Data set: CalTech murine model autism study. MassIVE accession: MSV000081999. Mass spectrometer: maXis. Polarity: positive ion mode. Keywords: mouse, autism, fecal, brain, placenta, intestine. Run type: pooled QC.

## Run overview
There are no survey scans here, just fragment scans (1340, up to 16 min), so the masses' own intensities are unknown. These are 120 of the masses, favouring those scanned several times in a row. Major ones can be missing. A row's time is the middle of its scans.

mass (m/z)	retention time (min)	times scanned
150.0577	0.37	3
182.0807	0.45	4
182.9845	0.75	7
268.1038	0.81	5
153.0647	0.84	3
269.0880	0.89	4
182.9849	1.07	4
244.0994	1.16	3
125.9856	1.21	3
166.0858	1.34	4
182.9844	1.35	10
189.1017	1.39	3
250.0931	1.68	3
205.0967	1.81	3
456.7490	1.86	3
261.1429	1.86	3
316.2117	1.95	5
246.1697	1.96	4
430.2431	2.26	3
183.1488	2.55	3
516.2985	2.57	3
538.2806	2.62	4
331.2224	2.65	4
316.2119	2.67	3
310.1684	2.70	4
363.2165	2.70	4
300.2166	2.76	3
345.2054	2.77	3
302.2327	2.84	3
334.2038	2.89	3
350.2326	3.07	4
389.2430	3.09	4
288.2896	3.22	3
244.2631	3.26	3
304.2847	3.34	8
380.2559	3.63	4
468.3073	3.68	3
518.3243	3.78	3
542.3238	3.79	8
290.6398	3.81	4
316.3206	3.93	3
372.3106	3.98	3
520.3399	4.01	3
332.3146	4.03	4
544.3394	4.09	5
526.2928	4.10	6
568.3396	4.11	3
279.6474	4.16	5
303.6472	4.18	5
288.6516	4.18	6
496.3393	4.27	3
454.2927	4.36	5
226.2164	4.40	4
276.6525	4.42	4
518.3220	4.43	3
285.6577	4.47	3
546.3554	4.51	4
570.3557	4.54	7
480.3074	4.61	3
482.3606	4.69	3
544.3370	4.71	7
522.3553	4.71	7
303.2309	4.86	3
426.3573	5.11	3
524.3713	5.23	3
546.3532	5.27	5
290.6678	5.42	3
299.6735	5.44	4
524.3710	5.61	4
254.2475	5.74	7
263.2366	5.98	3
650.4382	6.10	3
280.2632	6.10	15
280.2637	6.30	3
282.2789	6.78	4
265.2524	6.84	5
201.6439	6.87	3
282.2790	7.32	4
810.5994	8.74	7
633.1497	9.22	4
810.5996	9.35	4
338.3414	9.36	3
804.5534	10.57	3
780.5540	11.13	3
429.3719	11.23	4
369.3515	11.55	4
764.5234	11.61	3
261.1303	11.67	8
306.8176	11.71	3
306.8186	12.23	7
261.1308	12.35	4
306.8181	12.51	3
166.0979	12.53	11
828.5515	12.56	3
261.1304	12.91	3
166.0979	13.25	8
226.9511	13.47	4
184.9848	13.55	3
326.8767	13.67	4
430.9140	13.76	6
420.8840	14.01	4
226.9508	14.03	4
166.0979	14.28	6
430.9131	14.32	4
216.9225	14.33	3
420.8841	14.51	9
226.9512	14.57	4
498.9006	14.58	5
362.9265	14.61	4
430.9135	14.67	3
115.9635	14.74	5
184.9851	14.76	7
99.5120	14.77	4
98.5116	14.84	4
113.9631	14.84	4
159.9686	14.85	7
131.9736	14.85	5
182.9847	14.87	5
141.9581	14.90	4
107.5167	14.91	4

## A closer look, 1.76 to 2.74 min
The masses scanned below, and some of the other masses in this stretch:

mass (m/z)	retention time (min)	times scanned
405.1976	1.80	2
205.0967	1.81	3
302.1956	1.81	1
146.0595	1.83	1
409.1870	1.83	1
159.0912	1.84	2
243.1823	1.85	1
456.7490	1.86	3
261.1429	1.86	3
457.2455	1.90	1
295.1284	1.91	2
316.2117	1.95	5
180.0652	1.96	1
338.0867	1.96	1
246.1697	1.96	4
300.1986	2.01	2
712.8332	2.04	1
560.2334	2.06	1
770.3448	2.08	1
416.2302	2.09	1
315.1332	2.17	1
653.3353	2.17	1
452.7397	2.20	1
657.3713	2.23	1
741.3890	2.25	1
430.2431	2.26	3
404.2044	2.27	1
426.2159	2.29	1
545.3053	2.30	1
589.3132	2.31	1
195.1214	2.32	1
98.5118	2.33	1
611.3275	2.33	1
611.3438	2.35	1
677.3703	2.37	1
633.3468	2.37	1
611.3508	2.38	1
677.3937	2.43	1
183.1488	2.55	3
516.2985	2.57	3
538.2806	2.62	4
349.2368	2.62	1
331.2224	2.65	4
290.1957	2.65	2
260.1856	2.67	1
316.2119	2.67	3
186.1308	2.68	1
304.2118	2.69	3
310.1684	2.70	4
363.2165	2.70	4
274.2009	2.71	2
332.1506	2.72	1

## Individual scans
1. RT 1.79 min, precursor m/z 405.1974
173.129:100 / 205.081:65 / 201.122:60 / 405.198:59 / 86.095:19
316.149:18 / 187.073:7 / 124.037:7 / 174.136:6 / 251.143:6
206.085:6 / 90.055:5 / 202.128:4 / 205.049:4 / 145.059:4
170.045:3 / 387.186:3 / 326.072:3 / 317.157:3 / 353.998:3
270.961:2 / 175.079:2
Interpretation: Ion C16H29N4O8+, likely [M+H]+ of C16H28N4O8; structure open. Confidence 0.95. Likely class: Polypeptides.
Fragment ions: 86.095: C5H12N+; 90.055: C3H8NO2+; 173.129: C8H17N2O2+; 201.122: C9H17N2O3+; 205.081: C7H13N2O5+; 316.149: C13H22N3O6+ (C3H7NO2 lost); 405.198: precursor
Structure candidates for C16H28N4O8 [M+H]+, most likely first: 17% CC(C)CC(NC(=O)C(N)CO)C(=O)NC(CC(=O)O)C(=O)NC(C)C(=O)O (in silico); 83% none of these

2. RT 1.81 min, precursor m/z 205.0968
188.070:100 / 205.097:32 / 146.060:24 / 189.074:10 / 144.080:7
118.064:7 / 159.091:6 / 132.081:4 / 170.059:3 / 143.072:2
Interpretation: Level 2: Tryptophan | C11H12N2O2 | [M+H]+ | NC(Cc1c[nH]c2ccccc12)C(=O)O Ambiguous: O=C(O)CNCc1c[nH]c2ccccc12 fits too. (Organoheterocyclic compounds > Indoles and derivatives).
Fragment ions: 118.064: C8H8N+ (C3H5NO2 lost); 132.081: C9H10N+ (C2H3NO2 lost); 144.080: C10H10N+ (CH3NO2 lost); 146.060: C9H8NO+ (C2H5NO lost); 159.091: C10H11N2+ (CH2O2 lost); 170.059: C11H8NO+ (H2O + NH3 lost); 188.070: C11H10NO2+ (NH3 lost); 205.097: precursor

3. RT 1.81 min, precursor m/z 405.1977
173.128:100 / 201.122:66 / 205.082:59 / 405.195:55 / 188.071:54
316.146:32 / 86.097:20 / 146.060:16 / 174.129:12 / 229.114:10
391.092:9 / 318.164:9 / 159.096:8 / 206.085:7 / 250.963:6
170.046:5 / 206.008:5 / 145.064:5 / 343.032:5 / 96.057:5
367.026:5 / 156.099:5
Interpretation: Ion formula probably C16H29N4O8+. Confidence 0.79.
Fragment ions: 86.097: C5H12N+; 145.064: C10H9O+; 146.060: C9H8NO+; 173.128: C8H17N2O2+; 188.071: C11H10NO2+; 201.122: C9H17N2O3+; 205.082: C7H13N2O5+; 229.114: C5H17N4O6+ (C11H12O2 lost); 318.164: C13H24N3O6+ (C3H5NO2 lost); 405.195: precursor
Structure candidates for C16H28N4O8 [M+H]+, most likely first: 5% CCC(C)C(NC(=O)C(N)CO)C(=O)NC(CC(=O)O)C(=O)NC(C)C(=O)O (in silico); 5% CC(C)CC(NC(=O)C(N)CO)C(=O)NC(CC(=O)O)C(=O)NC(C)C(=O)O (in silico); 3% CCC(C)C(NC(=O)C(N)CO)C(=O)NC(C)C(=O)NC(CC(=O)O)C(=O)O (in silico); 87% none of these

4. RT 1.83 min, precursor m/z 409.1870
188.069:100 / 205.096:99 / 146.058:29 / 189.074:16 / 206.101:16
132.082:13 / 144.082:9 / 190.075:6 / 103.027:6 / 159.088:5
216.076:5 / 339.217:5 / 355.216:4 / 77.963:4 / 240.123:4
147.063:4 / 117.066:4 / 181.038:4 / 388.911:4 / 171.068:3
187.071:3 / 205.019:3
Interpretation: Elutes with scan 2, and the two masses fit one molecule, C11H12N2O2, as [M+H]+ there and [2M+H]+ here. So this ion is probably C22H25N4O4+.
Fragment ions: 132.082: C9H10N+; 159.088: C5H11N4O2+; 205.096: C11H13N2O2+; 216.076: C11H10N3O2+ (C11H15NO2 lost)

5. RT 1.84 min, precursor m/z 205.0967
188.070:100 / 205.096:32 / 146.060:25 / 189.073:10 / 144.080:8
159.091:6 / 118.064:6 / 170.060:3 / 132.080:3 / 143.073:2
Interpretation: Level 2: Tryptophan | C11H12N2O2 | [M+H]+ | NC(Cc1c[nH]c2ccccc12)C(=O)O Alternative with the same formula: O=C(O)CNCc1c[nH]c2ccccc12. Compound class: Organoheterocyclic compounds > Indoles and derivatives.
Fragment ions: 118.064: C8H8N+ (C3H5NO2 lost); 132.080: C9H10N+ (C2H3NO2 lost); 144.080: C10H10N+ (CH3NO2 lost); 146.060: C9H8NO+ (C2H5NO lost); 159.091: C10H11N2+ (CH2O2 lost); 170.060: C11H8NO+ (H2O + NH3 lost); 188.070: C11H10NO2+ (NH3 lost); 205.096: precursor

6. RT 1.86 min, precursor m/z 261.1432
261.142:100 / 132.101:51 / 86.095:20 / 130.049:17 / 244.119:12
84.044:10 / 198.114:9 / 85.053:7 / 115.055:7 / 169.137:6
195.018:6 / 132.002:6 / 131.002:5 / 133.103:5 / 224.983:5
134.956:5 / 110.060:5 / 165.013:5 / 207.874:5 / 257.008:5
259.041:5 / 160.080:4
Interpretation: [M+H]+ of C11H20N2O5; a weak lead is gamma-Glutamylleucine, CC(C)CC(NC(=O)CCC(N)C(=O)O)C(=O)O or something close to it. Confidence 0.58. Likely class: Carboxylic acids and derivatives.
Fragment ions: 84.044: C4H6NO+ (C7H15NO4 lost); 110.060: C6H8NO+ (C5H13NO4 lost); 115.055: C9H7+; 130.049: C5H8NO3+ (C6H13NO2 lost); 132.101: C6H14NO2+ (C5H7NO3 lost); 244.119: C11H18NO5+ (NH3 lost); 261.142: precursor
Structure candidates for C11H20N2O5 [M+H]+, most likely first: 35% gamma-Glutamylleucine, CC(C)CC(NC(=O)CCC(N)C(=O)O)C(=O)O; 23% gamma-Glu-Ile, CCC(C)C(NC(=O)CCC(N)C(=O)O)C(=O)O; 8% 2-[[(4S)-4-amino-4-carboxybutanoyl]amino]hexanoic acid, CCCCC(NC(=O)CCC(N)C(=O)O)C(=O)O; 34% none of these

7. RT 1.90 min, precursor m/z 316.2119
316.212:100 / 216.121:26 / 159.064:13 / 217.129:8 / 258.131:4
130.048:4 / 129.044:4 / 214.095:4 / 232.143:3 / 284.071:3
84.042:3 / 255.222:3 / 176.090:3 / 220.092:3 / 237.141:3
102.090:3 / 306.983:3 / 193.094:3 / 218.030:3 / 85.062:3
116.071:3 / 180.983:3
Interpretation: Ion formula probably C16H30NO5+. A better scan would help confirm this.

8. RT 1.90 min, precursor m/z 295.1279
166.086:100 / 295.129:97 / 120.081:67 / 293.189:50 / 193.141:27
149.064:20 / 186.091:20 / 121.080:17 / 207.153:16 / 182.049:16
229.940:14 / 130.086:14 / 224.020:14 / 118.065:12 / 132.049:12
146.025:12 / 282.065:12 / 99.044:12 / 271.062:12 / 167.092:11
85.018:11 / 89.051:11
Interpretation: Tentatively Glutamylphenylalanine, NC(CCC(=O)NC(Cc1ccccc1)C(=O)O)C(=O)O (C14H18N2O5, [M+H]+).

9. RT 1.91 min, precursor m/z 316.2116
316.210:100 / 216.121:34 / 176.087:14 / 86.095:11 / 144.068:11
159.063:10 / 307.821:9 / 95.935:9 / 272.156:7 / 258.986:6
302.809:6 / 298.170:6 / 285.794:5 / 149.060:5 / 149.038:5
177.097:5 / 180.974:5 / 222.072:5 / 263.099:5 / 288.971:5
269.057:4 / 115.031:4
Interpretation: Ion formula probably C16H30NO5+.

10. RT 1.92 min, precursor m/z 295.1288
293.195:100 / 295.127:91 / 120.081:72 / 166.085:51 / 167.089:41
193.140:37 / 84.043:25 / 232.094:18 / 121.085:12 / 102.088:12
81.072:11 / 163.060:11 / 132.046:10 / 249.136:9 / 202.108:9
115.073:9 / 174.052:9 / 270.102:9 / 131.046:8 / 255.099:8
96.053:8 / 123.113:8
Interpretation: The ion is C14H19N2O5+.

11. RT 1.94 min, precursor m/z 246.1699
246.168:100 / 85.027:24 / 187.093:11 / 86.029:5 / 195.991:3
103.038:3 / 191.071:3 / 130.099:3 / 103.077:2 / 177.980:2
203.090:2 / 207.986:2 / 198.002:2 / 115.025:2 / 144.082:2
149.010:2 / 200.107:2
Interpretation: Ion formula probably C12H24NO4+. A better scan would help confirm this.

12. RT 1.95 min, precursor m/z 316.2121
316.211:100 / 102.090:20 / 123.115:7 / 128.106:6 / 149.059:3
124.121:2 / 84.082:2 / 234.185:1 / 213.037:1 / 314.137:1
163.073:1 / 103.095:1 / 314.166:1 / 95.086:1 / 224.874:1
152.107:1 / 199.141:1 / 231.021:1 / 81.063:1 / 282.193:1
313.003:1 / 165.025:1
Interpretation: Ion formula probably C16H30NO5+. A better scan would help confirm this.

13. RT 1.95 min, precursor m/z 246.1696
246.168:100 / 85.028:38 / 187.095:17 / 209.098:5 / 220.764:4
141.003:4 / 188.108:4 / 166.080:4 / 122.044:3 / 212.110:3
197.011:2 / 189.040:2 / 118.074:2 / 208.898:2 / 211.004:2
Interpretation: Ion formula probably C12H24NO4+. Confidence 0.80.
Fragment ions: 85.028: C4H5O2+ (C8H19NO2 lost); 122.044: C3H8NO4+ (C9H16 lost); 187.095: C9H15O4+ (C3H9N lost); 246.168: precursor

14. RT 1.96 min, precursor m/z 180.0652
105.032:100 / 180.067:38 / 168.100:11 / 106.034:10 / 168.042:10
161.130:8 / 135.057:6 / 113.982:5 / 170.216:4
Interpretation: The ion is C9H10NO3+. A better scan would help confirm this. Confidence 0.97.
Fragment ions: 105.032: C7H5O+ (C2H5NO2 lost); 180.067: precursor

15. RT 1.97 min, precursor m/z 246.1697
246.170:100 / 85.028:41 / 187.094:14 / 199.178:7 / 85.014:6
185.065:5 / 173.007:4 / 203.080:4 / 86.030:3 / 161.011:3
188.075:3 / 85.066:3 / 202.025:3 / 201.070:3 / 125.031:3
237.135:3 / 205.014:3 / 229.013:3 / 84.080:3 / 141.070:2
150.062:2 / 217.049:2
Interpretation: The ion is C12H24NO4+. Confidence 0.98.
Fragment ions: 84.080: C5H10N+ (C7H14O4 lost); 85.028: C4H5O2+ (C8H19NO2 lost); 246.170: precursor

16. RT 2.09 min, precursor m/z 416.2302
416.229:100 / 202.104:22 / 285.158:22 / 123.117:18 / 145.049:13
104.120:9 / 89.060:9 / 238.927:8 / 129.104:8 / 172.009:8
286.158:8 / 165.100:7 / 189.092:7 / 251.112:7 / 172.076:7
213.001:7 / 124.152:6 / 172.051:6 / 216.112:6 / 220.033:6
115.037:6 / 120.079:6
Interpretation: By mass alone: 123.117 C9H15+, 89.060 C4H9O2+. No confident formula. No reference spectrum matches.

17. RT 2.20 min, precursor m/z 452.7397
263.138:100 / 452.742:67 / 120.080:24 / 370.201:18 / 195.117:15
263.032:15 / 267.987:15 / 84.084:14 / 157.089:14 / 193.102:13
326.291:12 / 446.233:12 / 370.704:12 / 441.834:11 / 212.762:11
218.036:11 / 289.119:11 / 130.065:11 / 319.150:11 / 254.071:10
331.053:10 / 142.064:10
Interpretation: By mass alone: 130.065 C9H8N+, 120.080 C8H10N+. No confident formula. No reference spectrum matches.

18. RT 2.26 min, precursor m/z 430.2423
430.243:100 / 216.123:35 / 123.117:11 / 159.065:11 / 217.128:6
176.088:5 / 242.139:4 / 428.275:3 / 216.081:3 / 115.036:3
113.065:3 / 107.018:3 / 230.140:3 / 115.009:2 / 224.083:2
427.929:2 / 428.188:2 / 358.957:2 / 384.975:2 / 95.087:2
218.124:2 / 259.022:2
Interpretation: Tentatively COC(=O)CCC(=O)OCCN1C(C)(C)CC(OC(=O)CCC(=O)OC)CC1(C)C (C21H35NO8, [M+H]+). Confidence 0.63. Likely class: Carboxylic acids and derivatives. A better scan would help confirm this.
Fragment ions: 123.117: C9H15+; 159.065: C7H11O4+; 216.081: C16H10N+; 216.123: C10H18NO4+; 230.140: C11H20NO4+; 242.139: C12H20NO4+ (C9H16O4 lost); 430.243: precursor
Structure candidates for C21H35NO8 [M+H]+, most likely first: 63% COC(=O)CCC(=O)OCCN1C(C)(C)CC(OC(=O)CCC(=O)OC)CC1(C)C; 37% none of these

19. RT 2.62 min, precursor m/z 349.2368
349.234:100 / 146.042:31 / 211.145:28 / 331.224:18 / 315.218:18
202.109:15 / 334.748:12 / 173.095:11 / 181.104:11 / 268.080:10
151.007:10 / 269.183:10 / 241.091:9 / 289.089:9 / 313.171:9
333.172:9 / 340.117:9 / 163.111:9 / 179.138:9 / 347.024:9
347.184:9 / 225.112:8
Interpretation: Ion formula probably C21H33O4+.

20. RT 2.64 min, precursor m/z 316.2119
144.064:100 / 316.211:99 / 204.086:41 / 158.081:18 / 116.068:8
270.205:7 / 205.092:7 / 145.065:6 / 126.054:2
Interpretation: Ion C16H30NO5+, likely [M+H]+ of C16H29NO5; structure open. Confidence 0.99. Likely class: Carboxylic acids and derivatives.
Fragment ions: 144.064: C6H10NO3+ (C10H20O2 lost); 158.081: C7H12NO3+ (C9H18O2 lost); 204.086: C8H14NO5+ (C8H16 lost); 270.205: C15H28NO3+ (CH2O2 lost); 316.211: precursor

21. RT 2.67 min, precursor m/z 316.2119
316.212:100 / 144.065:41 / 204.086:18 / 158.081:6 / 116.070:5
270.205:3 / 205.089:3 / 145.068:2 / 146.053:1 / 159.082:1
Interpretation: Ion C16H30NO5+, likely [M+H]+ of C16H29NO5; structure open. Confidence 0.99. Likely class: Carboxylic acids and derivatives.
Fragment ions: 116.070: C5H10NO2+; 144.065: C6H10NO3+ (C10H20O2 lost); 158.081: C7H12NO3+ (C9H18O2 lost); 204.086: C8H14NO5+ (C8H16 lost); 270.205: C15H28NO3+ (CH2O2 lost); 316.212: precursor

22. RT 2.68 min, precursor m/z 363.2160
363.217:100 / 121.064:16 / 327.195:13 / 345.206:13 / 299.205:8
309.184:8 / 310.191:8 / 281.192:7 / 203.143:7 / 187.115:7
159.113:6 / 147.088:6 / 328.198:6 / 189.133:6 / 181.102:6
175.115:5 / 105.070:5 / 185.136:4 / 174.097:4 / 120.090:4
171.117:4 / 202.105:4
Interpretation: Ion C21H31O5+, likely [M+H]+ of C21H30O5; structure open. Confidence 0.74.
Fragment ions: 105.070: C8H9+; 121.064: C8H9O+; 171.117: C13H15+ (C8H16O5 lost); 181.102: C14H13+; 203.143: C14H19O+ (C7H12O4 lost); 309.184: C21H25O2+ (3 H2O lost); 327.195: C21H27O3+ (2 H2O lost); 345.206: C21H29O4+ (H2O lost); 363.217: precursor
Structure candidates for C21H30O5 [M+H]+, most likely first: 21% 18-hydroxycorticosterone, CC12CCC(=O)C=C1CCC1C2C(O)CC2(CO)C(C(=O)CO)CCC12; 8% Hydrocortisone, CC12CCC(=O)C=C1CCC1C2C(O)CC2(C)C1CCC2(O)C(=O)CO; 4% 5beta-Dihydroaldosterone, CC12CCC(=O)CC1CCC1C2C(O)CC2(C=O)C(C(=O)CO)CCC12; 67% none of these

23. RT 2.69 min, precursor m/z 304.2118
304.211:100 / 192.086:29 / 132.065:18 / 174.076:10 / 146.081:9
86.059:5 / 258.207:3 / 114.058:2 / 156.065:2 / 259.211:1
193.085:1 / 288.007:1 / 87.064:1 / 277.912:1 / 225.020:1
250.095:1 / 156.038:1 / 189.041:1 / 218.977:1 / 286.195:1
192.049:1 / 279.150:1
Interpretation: Ion C15H30NO5+, likely [M+H]+ of C15H29NO5; structure open. Confidence 0.97. Likely class: Carboxylic acids and derivatives.
Fragment ions: 86.059: C4H8NO+; 132.065: C5H10NO3+ (C10H20O2 lost); 146.081: C6H12NO3+ (C9H18O2 lost); 156.065: C7H10NO3+; 174.076: C7H12NO4+ (C8H18O lost); 192.086: C7H14NO5+ (C8H16 lost); 258.207: C14H28NO3+ (CH2O2 lost); 304.211: precursor

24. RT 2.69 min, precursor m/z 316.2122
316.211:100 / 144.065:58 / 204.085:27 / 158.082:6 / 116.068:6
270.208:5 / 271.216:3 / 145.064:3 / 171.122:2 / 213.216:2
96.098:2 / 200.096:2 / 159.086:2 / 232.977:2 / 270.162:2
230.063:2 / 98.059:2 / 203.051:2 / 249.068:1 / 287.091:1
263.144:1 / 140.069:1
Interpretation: Ion C16H30NO5+, likely [M+H]+ of C16H29NO5; structure open. Confidence 0.96. Likely class: Carboxylic acids and derivatives.
Fragment ions: 144.065: C6H10NO3+ (C10H20O2 lost); 145.064: C10H9O+; 158.082: C7H12NO3+ (C9H18O2 lost); 204.085: C8H14NO5+ (C8H16 lost); 270.208: C15H28NO3+ (CH2O2 lost); 316.211: precursor

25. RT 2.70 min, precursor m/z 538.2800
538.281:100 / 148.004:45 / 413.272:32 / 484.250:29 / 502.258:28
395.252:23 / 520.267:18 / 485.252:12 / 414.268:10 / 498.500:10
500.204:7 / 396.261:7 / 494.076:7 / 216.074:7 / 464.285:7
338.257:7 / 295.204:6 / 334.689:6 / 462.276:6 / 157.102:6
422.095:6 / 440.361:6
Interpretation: Taurocholic acid, CC(CCC(=O)NCCS(=O)(=O)O)C1CCC2C3C(O)CC4CC(O)CCC4(C)C3CC(O)C12C or a close isomer (C26H45NO7S, [M+Na]+). Confidence 0.91. Likely class: Steroids and steroid derivatives.
Fragment ions: 157.102: C12H13+; 414.268: C22H40NO4S+ (C4H5NaO3 lost); 464.285: C26H42NO4S+; 520.267: C26H43NNaO6S+ (H2O lost); 538.281: precursor
Structure candidates for C26H45NO7S [M+Na]+, most likely first: 46% Taurocholic acid, CC(CCC(=O)NCCS(=O)(=O)O)C1CCC2C3C(O)CC4CC(O)CCC4(C)C3CC(O)C12C; 5% CC(CCC(=O)NCCS(=O)(=O)O)C1CCC2C3CC(O)C4CC(O)CCC4(C)C3CC(O)C12C; 4% CC(CCC(=O)NCCS(=O)(=O)O)C1CCC2C3C(O)CC4CC(O)CCC4(C)C3(O)CCC12C; 4% CC1CC(O)CC2CC(O)C3C(CC(O)C4(C)C(C(C)CCC(=O)NCCS(=O)(=O)O)CCC34)C12; 41% none of these

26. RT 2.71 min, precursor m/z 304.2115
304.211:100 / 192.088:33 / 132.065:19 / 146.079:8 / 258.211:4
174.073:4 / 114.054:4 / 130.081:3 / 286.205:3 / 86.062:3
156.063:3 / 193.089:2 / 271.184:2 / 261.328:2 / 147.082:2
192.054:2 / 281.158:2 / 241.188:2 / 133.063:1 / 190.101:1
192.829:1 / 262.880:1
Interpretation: By mass alone: 132.065 C5H10NO3+. Tentative formulas, best first: C15H30NO5+ 0.19. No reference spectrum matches.

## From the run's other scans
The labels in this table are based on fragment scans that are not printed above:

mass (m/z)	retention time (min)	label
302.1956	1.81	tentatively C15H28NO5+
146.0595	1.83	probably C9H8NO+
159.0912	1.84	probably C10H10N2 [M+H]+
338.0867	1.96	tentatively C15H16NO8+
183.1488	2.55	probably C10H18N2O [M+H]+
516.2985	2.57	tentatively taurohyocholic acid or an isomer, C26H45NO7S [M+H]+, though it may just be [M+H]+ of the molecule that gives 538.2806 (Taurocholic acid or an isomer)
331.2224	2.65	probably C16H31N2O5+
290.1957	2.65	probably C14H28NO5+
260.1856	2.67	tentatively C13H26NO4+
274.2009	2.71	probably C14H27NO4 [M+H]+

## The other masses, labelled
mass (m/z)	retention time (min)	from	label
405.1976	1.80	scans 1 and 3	probably C16H28N4O8 [M+H]+
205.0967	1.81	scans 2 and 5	putatively Tryptophan or an isomer, C11H12N2O2 [M+H]+
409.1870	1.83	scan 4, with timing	probably [2M+H]+ of the molecule that gives 205.0967 (putatively Tryptophan or an isomer)
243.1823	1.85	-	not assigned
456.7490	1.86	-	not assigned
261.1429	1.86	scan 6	tentatively gamma-Glutamylleucine or an isomer, C11H20N2O5 [M+H]+
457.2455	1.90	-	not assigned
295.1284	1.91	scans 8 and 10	tentatively Glutamylphenylalanine, C14H18N2O5 [M+H]+
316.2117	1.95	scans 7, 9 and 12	tentatively C16H30NO5+
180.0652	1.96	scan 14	probably C9H10NO3+
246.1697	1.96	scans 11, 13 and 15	tentatively C12H24NO4+
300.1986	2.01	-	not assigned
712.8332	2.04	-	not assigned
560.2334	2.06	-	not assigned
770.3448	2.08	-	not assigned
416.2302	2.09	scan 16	not assigned
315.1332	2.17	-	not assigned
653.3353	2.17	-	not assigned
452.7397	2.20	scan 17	not assigned
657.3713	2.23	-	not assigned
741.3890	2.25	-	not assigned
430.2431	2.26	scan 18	tentatively COC(=O)CCC(=O)OCCN1C(C)(C)CC(OC(=O)CCC(=O)OC)CC1(C)C, C21H35NO8 [M+H]+, usually a lab contaminant
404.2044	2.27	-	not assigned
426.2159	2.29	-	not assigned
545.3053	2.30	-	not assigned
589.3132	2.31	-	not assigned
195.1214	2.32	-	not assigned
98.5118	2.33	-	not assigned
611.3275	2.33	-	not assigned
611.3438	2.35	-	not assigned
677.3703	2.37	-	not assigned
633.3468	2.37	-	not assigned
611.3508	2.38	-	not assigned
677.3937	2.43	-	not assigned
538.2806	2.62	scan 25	Taurocholic acid or an isomer, C26H45NO7S [M+Na]+
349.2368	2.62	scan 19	tentatively C21H33O4+
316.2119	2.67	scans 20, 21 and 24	probably C16H29NO5 [M+H]+
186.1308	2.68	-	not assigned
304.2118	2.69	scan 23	probably C15H29NO5 [M+H]+
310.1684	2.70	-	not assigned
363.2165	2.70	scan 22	probably C21H30O5 [M+H]+
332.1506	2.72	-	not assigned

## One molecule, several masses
- At 1.81 min, 2 masses probably come from one molecule, putatively Tryptophan or an isomer (C11H12N2O2): 205.0967 [M+H]+ and 409.1870 [2M+H]+.